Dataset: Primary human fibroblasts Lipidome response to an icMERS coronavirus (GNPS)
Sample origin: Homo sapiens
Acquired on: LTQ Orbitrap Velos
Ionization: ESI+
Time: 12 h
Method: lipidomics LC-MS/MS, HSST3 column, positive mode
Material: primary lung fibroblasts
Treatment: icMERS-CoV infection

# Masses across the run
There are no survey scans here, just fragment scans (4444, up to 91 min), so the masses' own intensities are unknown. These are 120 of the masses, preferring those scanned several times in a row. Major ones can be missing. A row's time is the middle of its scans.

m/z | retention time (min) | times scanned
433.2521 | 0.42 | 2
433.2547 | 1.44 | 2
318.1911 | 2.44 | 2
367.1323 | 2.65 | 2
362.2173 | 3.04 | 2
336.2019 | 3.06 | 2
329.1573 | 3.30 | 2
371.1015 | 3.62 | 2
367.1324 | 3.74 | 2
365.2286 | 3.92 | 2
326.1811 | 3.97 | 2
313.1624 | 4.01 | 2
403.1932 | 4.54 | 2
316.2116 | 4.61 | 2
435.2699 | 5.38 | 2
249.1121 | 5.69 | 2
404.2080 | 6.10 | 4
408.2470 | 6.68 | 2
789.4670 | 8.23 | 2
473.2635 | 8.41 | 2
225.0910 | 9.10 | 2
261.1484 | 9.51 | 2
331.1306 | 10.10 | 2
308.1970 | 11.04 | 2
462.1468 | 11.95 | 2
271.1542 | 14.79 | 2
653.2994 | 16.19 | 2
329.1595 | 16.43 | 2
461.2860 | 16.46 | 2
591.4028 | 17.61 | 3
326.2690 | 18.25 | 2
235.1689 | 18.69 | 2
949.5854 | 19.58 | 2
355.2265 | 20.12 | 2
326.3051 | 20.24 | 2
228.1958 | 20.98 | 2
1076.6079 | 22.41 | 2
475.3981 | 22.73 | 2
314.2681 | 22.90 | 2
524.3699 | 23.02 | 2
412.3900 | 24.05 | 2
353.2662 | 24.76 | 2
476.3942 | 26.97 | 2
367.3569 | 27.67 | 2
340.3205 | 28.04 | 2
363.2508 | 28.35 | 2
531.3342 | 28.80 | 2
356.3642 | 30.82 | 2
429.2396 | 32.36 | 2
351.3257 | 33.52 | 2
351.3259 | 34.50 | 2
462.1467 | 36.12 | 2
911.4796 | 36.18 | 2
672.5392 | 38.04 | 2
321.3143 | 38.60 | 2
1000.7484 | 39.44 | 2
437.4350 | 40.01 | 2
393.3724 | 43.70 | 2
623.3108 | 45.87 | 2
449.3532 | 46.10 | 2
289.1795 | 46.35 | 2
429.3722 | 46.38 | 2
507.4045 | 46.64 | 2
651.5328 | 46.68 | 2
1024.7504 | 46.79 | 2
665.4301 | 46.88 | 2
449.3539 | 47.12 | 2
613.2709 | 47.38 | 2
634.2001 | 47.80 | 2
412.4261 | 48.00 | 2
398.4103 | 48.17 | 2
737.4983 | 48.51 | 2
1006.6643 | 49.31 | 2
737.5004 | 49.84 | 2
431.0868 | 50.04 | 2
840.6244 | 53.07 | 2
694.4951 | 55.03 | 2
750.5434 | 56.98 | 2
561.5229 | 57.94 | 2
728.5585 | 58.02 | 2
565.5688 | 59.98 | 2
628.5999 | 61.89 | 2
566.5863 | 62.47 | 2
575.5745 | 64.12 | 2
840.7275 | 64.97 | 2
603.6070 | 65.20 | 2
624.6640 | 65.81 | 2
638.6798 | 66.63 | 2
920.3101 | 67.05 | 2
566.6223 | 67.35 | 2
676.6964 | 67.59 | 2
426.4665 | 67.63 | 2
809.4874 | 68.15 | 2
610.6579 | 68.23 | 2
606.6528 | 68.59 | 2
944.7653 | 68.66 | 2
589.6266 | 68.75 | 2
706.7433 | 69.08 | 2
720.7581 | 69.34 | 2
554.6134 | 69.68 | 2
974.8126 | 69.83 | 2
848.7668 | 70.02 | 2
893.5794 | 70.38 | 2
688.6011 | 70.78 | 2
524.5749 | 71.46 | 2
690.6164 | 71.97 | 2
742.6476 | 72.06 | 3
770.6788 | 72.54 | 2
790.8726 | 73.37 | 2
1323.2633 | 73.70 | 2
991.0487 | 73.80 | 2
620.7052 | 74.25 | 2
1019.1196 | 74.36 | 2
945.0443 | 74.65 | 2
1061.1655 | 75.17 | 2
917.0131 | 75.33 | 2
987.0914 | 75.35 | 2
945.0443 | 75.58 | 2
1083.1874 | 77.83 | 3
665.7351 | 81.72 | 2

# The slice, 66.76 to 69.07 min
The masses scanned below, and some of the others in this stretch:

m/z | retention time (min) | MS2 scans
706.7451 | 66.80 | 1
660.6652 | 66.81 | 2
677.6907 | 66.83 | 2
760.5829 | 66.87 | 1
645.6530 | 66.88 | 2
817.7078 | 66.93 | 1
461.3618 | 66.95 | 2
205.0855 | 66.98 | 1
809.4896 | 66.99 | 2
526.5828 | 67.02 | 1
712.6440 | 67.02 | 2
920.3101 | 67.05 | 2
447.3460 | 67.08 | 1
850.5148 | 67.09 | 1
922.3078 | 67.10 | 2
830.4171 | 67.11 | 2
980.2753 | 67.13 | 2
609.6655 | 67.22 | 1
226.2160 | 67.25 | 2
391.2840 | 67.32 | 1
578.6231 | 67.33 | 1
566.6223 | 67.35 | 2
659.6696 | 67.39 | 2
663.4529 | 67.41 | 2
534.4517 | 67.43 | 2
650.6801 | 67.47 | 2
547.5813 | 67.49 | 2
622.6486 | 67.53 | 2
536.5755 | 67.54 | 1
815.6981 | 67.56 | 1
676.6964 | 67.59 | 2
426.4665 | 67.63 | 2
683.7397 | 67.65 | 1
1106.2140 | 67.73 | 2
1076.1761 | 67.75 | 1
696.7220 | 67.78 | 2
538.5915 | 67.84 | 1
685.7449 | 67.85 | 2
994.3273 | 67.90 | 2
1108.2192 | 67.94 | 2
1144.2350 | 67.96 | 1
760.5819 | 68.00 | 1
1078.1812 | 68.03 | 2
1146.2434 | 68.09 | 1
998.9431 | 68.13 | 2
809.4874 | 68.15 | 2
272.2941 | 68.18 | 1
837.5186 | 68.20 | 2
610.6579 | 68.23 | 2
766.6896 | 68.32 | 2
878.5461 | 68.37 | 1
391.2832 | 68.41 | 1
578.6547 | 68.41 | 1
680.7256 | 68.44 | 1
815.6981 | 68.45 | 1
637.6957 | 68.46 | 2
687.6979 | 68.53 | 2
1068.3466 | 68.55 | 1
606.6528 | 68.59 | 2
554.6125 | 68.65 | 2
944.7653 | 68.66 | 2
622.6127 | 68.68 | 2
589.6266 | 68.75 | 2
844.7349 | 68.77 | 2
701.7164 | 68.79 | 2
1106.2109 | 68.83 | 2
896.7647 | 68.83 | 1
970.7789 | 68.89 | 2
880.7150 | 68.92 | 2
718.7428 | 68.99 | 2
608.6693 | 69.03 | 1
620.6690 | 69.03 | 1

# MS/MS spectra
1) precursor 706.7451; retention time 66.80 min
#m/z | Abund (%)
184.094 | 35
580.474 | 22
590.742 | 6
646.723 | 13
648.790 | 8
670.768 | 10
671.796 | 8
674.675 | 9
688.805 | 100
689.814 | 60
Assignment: Mass differences fit HCl to 670.768, C2H4O2 to 646.723. No confident formula. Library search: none.

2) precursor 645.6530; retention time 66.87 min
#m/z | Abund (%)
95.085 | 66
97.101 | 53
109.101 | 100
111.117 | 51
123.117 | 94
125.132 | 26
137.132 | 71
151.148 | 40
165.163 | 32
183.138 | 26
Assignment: Best ion formula, uncertain: C44H85O2+.
Peaks:
  183.138: C11H19O2+
  165.163: C12H21+
  151.148: C11H19+
  137.132: C10H17+
  125.132: C9H17+
  123.117: C9H15+
  111.117: C8H15+
  109.101: C8H13+
  97.101: C7H13+
  95.085: C7H11+

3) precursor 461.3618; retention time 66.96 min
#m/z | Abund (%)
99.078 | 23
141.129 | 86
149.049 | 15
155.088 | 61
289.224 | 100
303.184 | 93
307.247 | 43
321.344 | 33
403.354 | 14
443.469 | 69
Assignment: The ion is C29H49O4+. A better scan would help confirm this. Some main peaks are unassigned, so the spectrum may be mixed.

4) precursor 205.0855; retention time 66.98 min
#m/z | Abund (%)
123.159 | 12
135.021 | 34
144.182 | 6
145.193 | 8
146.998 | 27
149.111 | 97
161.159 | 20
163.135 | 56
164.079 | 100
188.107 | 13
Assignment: Best ion formula, uncertain: C12H13O3+. A better scan would help confirm this. Some main peaks are unassigned, so the spectrum may be mixed.

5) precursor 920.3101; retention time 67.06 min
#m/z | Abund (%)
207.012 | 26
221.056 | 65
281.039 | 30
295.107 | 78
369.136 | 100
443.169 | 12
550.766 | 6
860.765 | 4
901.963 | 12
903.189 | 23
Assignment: Likely siloxane background ion. A better scan would help confirm this.

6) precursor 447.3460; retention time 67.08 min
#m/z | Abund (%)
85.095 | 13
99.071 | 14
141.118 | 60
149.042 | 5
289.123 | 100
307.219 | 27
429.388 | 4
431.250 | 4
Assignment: Best ion formula, uncertain: C28H47O4+. A better scan would help confirm this. Some main peaks are unassigned, so the spectrum may be mixed.

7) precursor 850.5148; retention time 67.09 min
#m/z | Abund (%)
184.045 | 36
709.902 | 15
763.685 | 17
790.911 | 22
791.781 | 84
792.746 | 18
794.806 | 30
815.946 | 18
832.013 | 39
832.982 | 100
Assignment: Best ion formula, uncertain: C46H77NO11P+. A better scan would help confirm this.

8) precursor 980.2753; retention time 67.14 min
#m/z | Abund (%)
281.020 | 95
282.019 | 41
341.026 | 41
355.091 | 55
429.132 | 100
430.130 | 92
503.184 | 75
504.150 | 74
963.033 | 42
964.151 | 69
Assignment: Likely siloxane background ion. A better scan would help confirm this.

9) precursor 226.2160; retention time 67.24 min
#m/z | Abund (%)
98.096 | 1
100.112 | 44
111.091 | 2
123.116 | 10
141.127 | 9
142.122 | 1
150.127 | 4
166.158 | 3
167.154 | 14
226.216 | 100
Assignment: Best ion formula, uncertain: C14H28NO+. A better scan would help confirm this.
Peaks:
  226.216: precursor
  166.158: C11H20N+ loss of C3H8O
  141.127: C9H17O+ loss of C5H11N
  123.116: C9H15+
  100.112: C6H14N+

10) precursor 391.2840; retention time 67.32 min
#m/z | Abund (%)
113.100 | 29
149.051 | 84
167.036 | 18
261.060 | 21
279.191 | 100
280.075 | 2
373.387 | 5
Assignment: Best ion formula, uncertain: C24H39O4+. A better scan would help confirm this. Some main peaks are unassigned, so the spectrum may be mixed.

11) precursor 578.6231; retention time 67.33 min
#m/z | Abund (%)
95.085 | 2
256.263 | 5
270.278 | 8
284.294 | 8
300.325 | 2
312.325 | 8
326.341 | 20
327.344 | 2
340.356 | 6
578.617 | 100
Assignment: Candidate ion formulas, none certain: C39H80NO+, score 0.72. The first would be C39H79NO as [M+H]+. Under C39H80NO+: assigned product ions: 340.356 C22H46NO+, 326.341 C21H44NO+, 312.325 C20H42NO+, 300.325 C19H42NO+, 284.294 C18H38NO+, 270.278 C17H36NO+, 256.263 C16H34NO+, 95.085 C7H11+. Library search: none.

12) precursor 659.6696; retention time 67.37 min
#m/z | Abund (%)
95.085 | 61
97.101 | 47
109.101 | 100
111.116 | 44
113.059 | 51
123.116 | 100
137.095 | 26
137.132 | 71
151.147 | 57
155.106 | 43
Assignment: Level 4: C45H87O2+.
Peaks:
  155.106: C9H15O2+
  151.147: C11H19+
  137.132: C10H17+
  137.095: C9H13O+
  123.116: C9H15+
  113.059: C6H9O2+
  111.116: C8H15+
  109.101: C8H13+
  97.101: C7H13+
  95.085: C7H11+

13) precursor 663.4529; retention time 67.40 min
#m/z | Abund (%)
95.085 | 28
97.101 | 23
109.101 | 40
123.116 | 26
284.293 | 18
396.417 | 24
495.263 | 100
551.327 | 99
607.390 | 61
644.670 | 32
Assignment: Ion C42H64O4P+, likely [M+H]+ of C42H63O4P; structure open.
Structure candidates for C42H63O4P [M+H]+, most likely first:
  Tris(2,4-di-tert-butylphenyl)phosphate, CC(C)(C)c1ccc(OP(=O)(Oc2ccc(C(C)(C)C)cc2C(C)(C)C)Oc2ccc(C(C)(C)C)cc2C(C)(C)C)c(C(C)(C)C)c1 (11%)
  other (89%)
Peaks:
  607.390: C38H56O4P+ loss of C4H8
  551.327: C34H48O4P+
  495.263: C30H40O4P+
  123.116: C9H15+
  109.101: C8H13+
  97.101: C7H13+
  95.085: C7H11+

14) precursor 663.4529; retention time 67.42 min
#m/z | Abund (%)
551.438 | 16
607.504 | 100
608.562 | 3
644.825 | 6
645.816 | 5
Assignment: The ion is C42H64O4P+. A better scan would help confirm this. Some main peaks are unassigned, so the spectrum may be mixed.

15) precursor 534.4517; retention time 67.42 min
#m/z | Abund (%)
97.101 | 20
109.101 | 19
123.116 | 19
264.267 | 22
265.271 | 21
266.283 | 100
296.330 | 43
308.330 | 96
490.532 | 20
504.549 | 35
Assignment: Candidate ion formulas, none certain: C33H60NO4+, score 0.58. Under C33H60NO4+: fragments: 308.330 C21H42N+, 296.330 C20H42N+, 266.283 C18H36N+, 264.267 C18H34N+, 123.116 C9H15+, 109.101 C8H13+, 97.101 C7H13+. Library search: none.

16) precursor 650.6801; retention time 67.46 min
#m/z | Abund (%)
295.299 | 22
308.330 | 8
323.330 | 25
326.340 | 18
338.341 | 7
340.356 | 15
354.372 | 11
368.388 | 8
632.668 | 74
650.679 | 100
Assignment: Best ion formula, uncertain: C43H88NO2+.
Peaks:
  650.679: precursor
  632.668: C43H86NO+ loss of H2O
  368.388: C24H50NO+
  354.372: C23H48NO+
  340.356: C22H46NO+
  338.341: C22H44NO+
  326.340: C21H44NO+
  323.330: C22H43O+
  308.330: C21H42N+
  295.299: C20H39O+

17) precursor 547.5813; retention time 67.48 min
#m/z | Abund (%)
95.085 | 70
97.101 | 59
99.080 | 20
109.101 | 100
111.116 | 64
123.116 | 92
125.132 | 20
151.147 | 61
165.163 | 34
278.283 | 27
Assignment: Best ion formula, uncertain: C38H75O+.
Peaks:
  165.163: C12H21+
  151.147: C11H19+
  125.132: C9H17+
  123.116: C9H15+
  111.116: C8H15+
  109.101: C8H13+
  99.080: C6H11O+
  97.101: C7H13+
  95.085: C7H11+

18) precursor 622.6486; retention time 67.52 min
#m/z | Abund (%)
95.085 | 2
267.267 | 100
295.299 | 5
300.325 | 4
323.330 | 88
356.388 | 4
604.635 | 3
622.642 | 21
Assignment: Best ion formula, uncertain: C41H84NO2+.
Peaks:
  622.642: precursor
  356.388: C23H50NO+
  323.330: C22H43O+
  295.299: C20H39O+
  267.267: C18H35O+

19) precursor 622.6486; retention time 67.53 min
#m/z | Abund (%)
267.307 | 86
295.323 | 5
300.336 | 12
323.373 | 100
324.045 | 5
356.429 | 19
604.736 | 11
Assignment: Best ion formula, uncertain: C41H84NO2+. A better scan would help confirm this. Some main peaks are unassigned, so the spectrum may be mixed.

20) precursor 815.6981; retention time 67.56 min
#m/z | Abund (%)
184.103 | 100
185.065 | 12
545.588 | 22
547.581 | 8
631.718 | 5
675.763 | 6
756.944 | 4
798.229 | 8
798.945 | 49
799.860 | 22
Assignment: Best ion formula, uncertain: C47H96N2O6P+. Some main peaks are unassigned, so the spectrum may be mixed.

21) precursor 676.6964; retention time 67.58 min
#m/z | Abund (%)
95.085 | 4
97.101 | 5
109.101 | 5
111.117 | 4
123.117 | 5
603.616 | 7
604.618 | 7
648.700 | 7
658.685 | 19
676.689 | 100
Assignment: Mass differences fit H2O to 658.685, CO to 648.700. By mass alone: 123.117 C9H15+, 111.117 C8H15+, 109.101 C8H13+, 97.101 C7H13+, 95.085 C7H11+. No confident formula. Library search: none.

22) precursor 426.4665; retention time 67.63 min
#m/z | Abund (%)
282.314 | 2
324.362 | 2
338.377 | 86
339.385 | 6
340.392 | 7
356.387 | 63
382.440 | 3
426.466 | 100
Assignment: The ion is C28H60NO+.
Peaks:
  426.466: precursor
  356.387: C23H50NO+ loss of C5H10
  340.392: C23H50N+ loss of C5H10O
  338.377: C23H48N+ loss of C5H12O

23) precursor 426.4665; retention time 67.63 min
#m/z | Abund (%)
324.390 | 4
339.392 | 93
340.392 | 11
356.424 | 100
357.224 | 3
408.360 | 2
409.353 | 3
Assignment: The ion is C28H60NO+. A better scan would help confirm this.

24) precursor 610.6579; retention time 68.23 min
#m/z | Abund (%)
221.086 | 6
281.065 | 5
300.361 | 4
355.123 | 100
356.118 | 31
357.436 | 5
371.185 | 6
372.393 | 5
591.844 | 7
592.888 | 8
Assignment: Likely siloxane background ion. A better scan would help confirm this.

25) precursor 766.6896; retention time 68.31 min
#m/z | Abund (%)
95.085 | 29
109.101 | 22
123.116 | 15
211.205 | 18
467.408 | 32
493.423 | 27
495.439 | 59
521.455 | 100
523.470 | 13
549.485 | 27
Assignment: triacylglycerol; TG 44:1; C47H88O6; [M+NH4]+. Sum composition; the individual chains are not resolved.
Peaks:
  549.485: C35H65O4+
  523.470: C33H63O4+
  521.455: C33H61O4+
  495.439: C31H59O4+
  493.423: C31H57O4+
  467.408: C29H55O4+
  211.205: C14H27O+
  123.116: C9H15+
  109.101: C8H13+
  95.085: C7H11+

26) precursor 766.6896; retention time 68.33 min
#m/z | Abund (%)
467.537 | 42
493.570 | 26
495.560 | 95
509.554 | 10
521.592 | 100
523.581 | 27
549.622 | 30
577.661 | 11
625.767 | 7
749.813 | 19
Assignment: The ion is C47H92NO6+. A better scan would help confirm this.
Peaks:
  577.661: C41H85+
  523.581: C36H75O+
  493.570: C35H73+

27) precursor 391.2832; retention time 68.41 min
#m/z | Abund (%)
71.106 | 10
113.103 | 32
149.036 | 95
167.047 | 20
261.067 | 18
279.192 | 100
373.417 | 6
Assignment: Best ion formula, uncertain: C24H39O4+. A better scan would help confirm this. Some main peaks are unassigned, so the spectrum may be mixed.

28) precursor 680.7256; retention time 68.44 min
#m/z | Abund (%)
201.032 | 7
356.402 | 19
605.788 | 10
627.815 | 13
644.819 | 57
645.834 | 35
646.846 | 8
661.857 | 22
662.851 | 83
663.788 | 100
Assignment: Likely inorganic or metal-containing ion. A better scan would help confirm this.

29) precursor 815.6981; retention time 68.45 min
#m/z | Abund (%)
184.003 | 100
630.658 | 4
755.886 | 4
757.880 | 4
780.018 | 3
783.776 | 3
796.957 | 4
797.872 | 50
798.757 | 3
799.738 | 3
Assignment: Best ion formula, uncertain: C47H96N2O6P+.

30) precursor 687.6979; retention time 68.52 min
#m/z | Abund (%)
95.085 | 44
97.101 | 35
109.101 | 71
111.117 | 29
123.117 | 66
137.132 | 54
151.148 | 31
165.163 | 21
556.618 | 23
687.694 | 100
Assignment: By mass alone: 165.163 C12H21+, 151.148 C11H19+, 137.132 C10H17+, 123.117 C9H15+, 111.117 C8H15+, 109.101 C8H13+, 97.101 C7H13+, 95.085 C7H11+. Candidate ion formulas, none certain: C47H91O2+, score 0.48. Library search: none.

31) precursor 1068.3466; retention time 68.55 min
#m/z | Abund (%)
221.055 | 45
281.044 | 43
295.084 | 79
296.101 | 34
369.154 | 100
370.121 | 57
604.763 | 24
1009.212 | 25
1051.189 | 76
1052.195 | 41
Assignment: Likely siloxane background ion. A better scan would help confirm this.

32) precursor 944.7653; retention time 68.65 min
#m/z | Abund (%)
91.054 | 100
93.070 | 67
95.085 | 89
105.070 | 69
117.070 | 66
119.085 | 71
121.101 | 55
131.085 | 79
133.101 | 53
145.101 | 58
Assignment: Ion C61H102NO6+, likely [M+NH4]+ of C61H98O6; structure open.
Peaks:
  145.101: C11H13+
  133.101: C10H13+
  131.085: C10H11+
  121.101: C9H13+
  119.085: C9H11+
  117.070: C9H9+
  105.070: C8H9+
  95.085: C7H11+
  93.070: C7H9+
  91.054: C7H7+

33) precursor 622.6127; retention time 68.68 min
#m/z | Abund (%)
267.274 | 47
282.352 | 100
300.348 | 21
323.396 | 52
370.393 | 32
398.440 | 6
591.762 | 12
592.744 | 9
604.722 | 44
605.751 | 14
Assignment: Best ion formula, uncertain: C40H80NO3+. A better scan would help confirm this.

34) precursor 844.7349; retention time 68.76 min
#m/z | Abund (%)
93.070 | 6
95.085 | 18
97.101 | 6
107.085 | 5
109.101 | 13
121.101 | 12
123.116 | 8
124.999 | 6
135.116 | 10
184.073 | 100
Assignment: TG 50:4, C53H94O6, [M+NH4]+ (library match). Only the total of carbons and double bonds is known.
Peaks:
  135.116: C10H15+
  123.116: C9H15+
  121.101: C9H13+
  109.101: C8H13+
  107.085: C8H11+
  97.101: C7H13+
  95.085: C7H11+
  93.070: C7H9+

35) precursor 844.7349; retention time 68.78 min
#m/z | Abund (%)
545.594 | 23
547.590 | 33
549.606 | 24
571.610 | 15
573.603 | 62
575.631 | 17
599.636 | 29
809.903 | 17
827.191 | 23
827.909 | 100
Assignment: The ion is C53H98NO6+. A better scan would help confirm this.

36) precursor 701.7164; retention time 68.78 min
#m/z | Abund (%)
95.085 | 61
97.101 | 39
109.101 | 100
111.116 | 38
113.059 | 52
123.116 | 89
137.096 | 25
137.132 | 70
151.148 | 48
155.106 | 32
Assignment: Precursor ion composition C48H93O2+; no structure assigned.
Peaks:
  155.106: C9H15O2+
  151.148: C11H19+
  137.132: C10H17+
  137.096: C9H13O+
  123.116: C9H15+
  113.059: C6H9O2+
  111.116: C8H15+
  109.101: C8H13+
  97.101: C7H13+
  95.085: C7H11+

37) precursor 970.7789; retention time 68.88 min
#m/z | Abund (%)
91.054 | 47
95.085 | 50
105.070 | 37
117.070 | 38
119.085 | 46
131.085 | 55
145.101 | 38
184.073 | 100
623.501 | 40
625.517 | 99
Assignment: Lipid: TG 60:11 (C63H100O6, [M+NH4]+).
Peaks:
  625.517: C41H69O4+
  623.501: C41H67O4+
  145.101: C11H13+
  131.085: C10H11+
  119.085: C9H11+
  117.070: C9H9+
  105.070: C8H9+
  95.085: C7H11+
  91.054: C7H7+

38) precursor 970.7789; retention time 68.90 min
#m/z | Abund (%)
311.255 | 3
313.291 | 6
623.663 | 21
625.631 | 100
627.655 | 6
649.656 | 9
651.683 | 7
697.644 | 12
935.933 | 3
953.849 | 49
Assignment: Best ion formula, uncertain: C63H104NO6+.
Peaks:
  697.644: C47H85O3+
  625.631: C44H81O+

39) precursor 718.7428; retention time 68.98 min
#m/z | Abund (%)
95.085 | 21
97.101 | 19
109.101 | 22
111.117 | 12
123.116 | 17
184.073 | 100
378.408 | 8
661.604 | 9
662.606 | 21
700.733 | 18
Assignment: Mass differences fit H2O to 700.733. By mass alone: 123.116 C9H15+, 111.117 C8H15+, 109.101 C8H13+, 97.101 C7H13+, 95.085 C7H11+. No confident formula. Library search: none.

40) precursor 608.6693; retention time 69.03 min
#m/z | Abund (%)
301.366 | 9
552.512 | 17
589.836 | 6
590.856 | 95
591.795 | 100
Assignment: Best ion formula, uncertain: C41H86NO+.

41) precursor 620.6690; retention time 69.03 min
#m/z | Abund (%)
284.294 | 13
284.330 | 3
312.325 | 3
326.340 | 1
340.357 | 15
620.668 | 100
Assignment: Best ion formula, uncertain: C42H86NO+.
Peaks:
  620.668: precursor
  340.357: C22H46NO+
  312.325: C20H42NO+
  284.330: C19H42N+
  284.294: C18H38NO+

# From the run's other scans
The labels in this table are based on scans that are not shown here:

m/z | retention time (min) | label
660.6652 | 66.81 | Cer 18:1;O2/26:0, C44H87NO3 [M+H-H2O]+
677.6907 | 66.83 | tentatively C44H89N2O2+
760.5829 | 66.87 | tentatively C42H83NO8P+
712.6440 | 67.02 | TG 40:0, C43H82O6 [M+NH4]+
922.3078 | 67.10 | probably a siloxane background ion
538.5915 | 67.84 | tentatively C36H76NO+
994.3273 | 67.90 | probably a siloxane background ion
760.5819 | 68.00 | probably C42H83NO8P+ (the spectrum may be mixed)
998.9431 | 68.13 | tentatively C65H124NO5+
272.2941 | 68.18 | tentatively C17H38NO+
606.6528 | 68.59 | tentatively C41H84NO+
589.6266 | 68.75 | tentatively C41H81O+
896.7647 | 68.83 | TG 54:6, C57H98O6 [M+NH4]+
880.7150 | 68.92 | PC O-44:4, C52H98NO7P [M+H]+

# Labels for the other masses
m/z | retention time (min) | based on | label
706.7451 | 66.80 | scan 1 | no label
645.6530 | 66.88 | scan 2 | tentatively C44H85O2+
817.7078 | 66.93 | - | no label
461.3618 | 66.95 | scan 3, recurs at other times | probably C29H49O4+ (the spectrum may be mixed) (perhaps background, or a peak's tail)
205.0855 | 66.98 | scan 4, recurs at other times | tentatively C12H13O3+ (the spectrum may be mixed) (perhaps background, or a peak's tail)
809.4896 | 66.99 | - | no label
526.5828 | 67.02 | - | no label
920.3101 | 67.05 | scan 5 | probably a siloxane background ion
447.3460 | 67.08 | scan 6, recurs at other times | tentatively C28H47O4+ (the spectrum may be mixed) (perhaps background, or a peak's tail)
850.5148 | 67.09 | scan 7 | tentatively C46H77NO11P+
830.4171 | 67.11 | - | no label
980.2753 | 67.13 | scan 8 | probably a siloxane background ion
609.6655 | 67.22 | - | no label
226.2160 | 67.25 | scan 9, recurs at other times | tentatively C14H28NO+ (perhaps background, or a peak's tail)
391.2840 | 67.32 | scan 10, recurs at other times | tentatively C24H39O4+ (the spectrum may be mixed) (perhaps background, or a peak's tail)
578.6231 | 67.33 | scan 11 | no label
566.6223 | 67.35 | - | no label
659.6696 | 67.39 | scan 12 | C45H87O2+
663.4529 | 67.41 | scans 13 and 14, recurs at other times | probably C42H63O4P [M+H]+ (perhaps background, or a peak's tail)
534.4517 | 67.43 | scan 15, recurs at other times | no label (perhaps background, or a peak's tail)
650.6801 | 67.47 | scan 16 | tentatively C43H88NO2+
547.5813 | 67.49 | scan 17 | tentatively C38H75O+
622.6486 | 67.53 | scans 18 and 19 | tentatively C41H84NO2+
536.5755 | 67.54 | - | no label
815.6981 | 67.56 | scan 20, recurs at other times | tentatively C47H96N2O6P+ (the spectrum may be mixed) (perhaps background, or a peak's tail)
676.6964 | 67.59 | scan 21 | no label
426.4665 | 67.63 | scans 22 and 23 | C28H60NO+
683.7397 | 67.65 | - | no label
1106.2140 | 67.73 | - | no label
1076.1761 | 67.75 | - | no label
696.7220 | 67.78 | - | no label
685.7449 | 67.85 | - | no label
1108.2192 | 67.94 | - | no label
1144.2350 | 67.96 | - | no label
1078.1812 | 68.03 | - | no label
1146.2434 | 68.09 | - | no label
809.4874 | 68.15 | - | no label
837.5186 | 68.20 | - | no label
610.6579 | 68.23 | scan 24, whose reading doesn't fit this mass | no label
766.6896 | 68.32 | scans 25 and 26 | TG 44:1, C47H88O6 [M+NH4]+
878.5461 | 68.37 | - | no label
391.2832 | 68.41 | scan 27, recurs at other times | tentatively C24H39O4+ (the spectrum may be mixed) (perhaps background, or a peak's tail)
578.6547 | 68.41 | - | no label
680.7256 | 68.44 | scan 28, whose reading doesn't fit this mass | no label
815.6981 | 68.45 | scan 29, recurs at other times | tentatively C47H96N2O6P+ (perhaps background, or a peak's tail)
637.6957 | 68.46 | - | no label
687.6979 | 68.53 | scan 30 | no label
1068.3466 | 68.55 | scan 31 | probably a siloxane background ion
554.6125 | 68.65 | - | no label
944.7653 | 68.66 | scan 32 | probably C61H98O6 [M+NH4]+
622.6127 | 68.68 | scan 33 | tentatively C40H80NO3+
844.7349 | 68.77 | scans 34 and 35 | putatively TG 50:4, C53H94O6 [M+NH4]+
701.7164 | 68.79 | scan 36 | C48H93O2+
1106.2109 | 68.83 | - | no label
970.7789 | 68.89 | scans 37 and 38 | TG 60:11, C63H100O6 [M+NH4]+
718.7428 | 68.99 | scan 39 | no label
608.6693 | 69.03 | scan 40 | tentatively C41H86NO+
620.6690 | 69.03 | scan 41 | tentatively C42H86NO+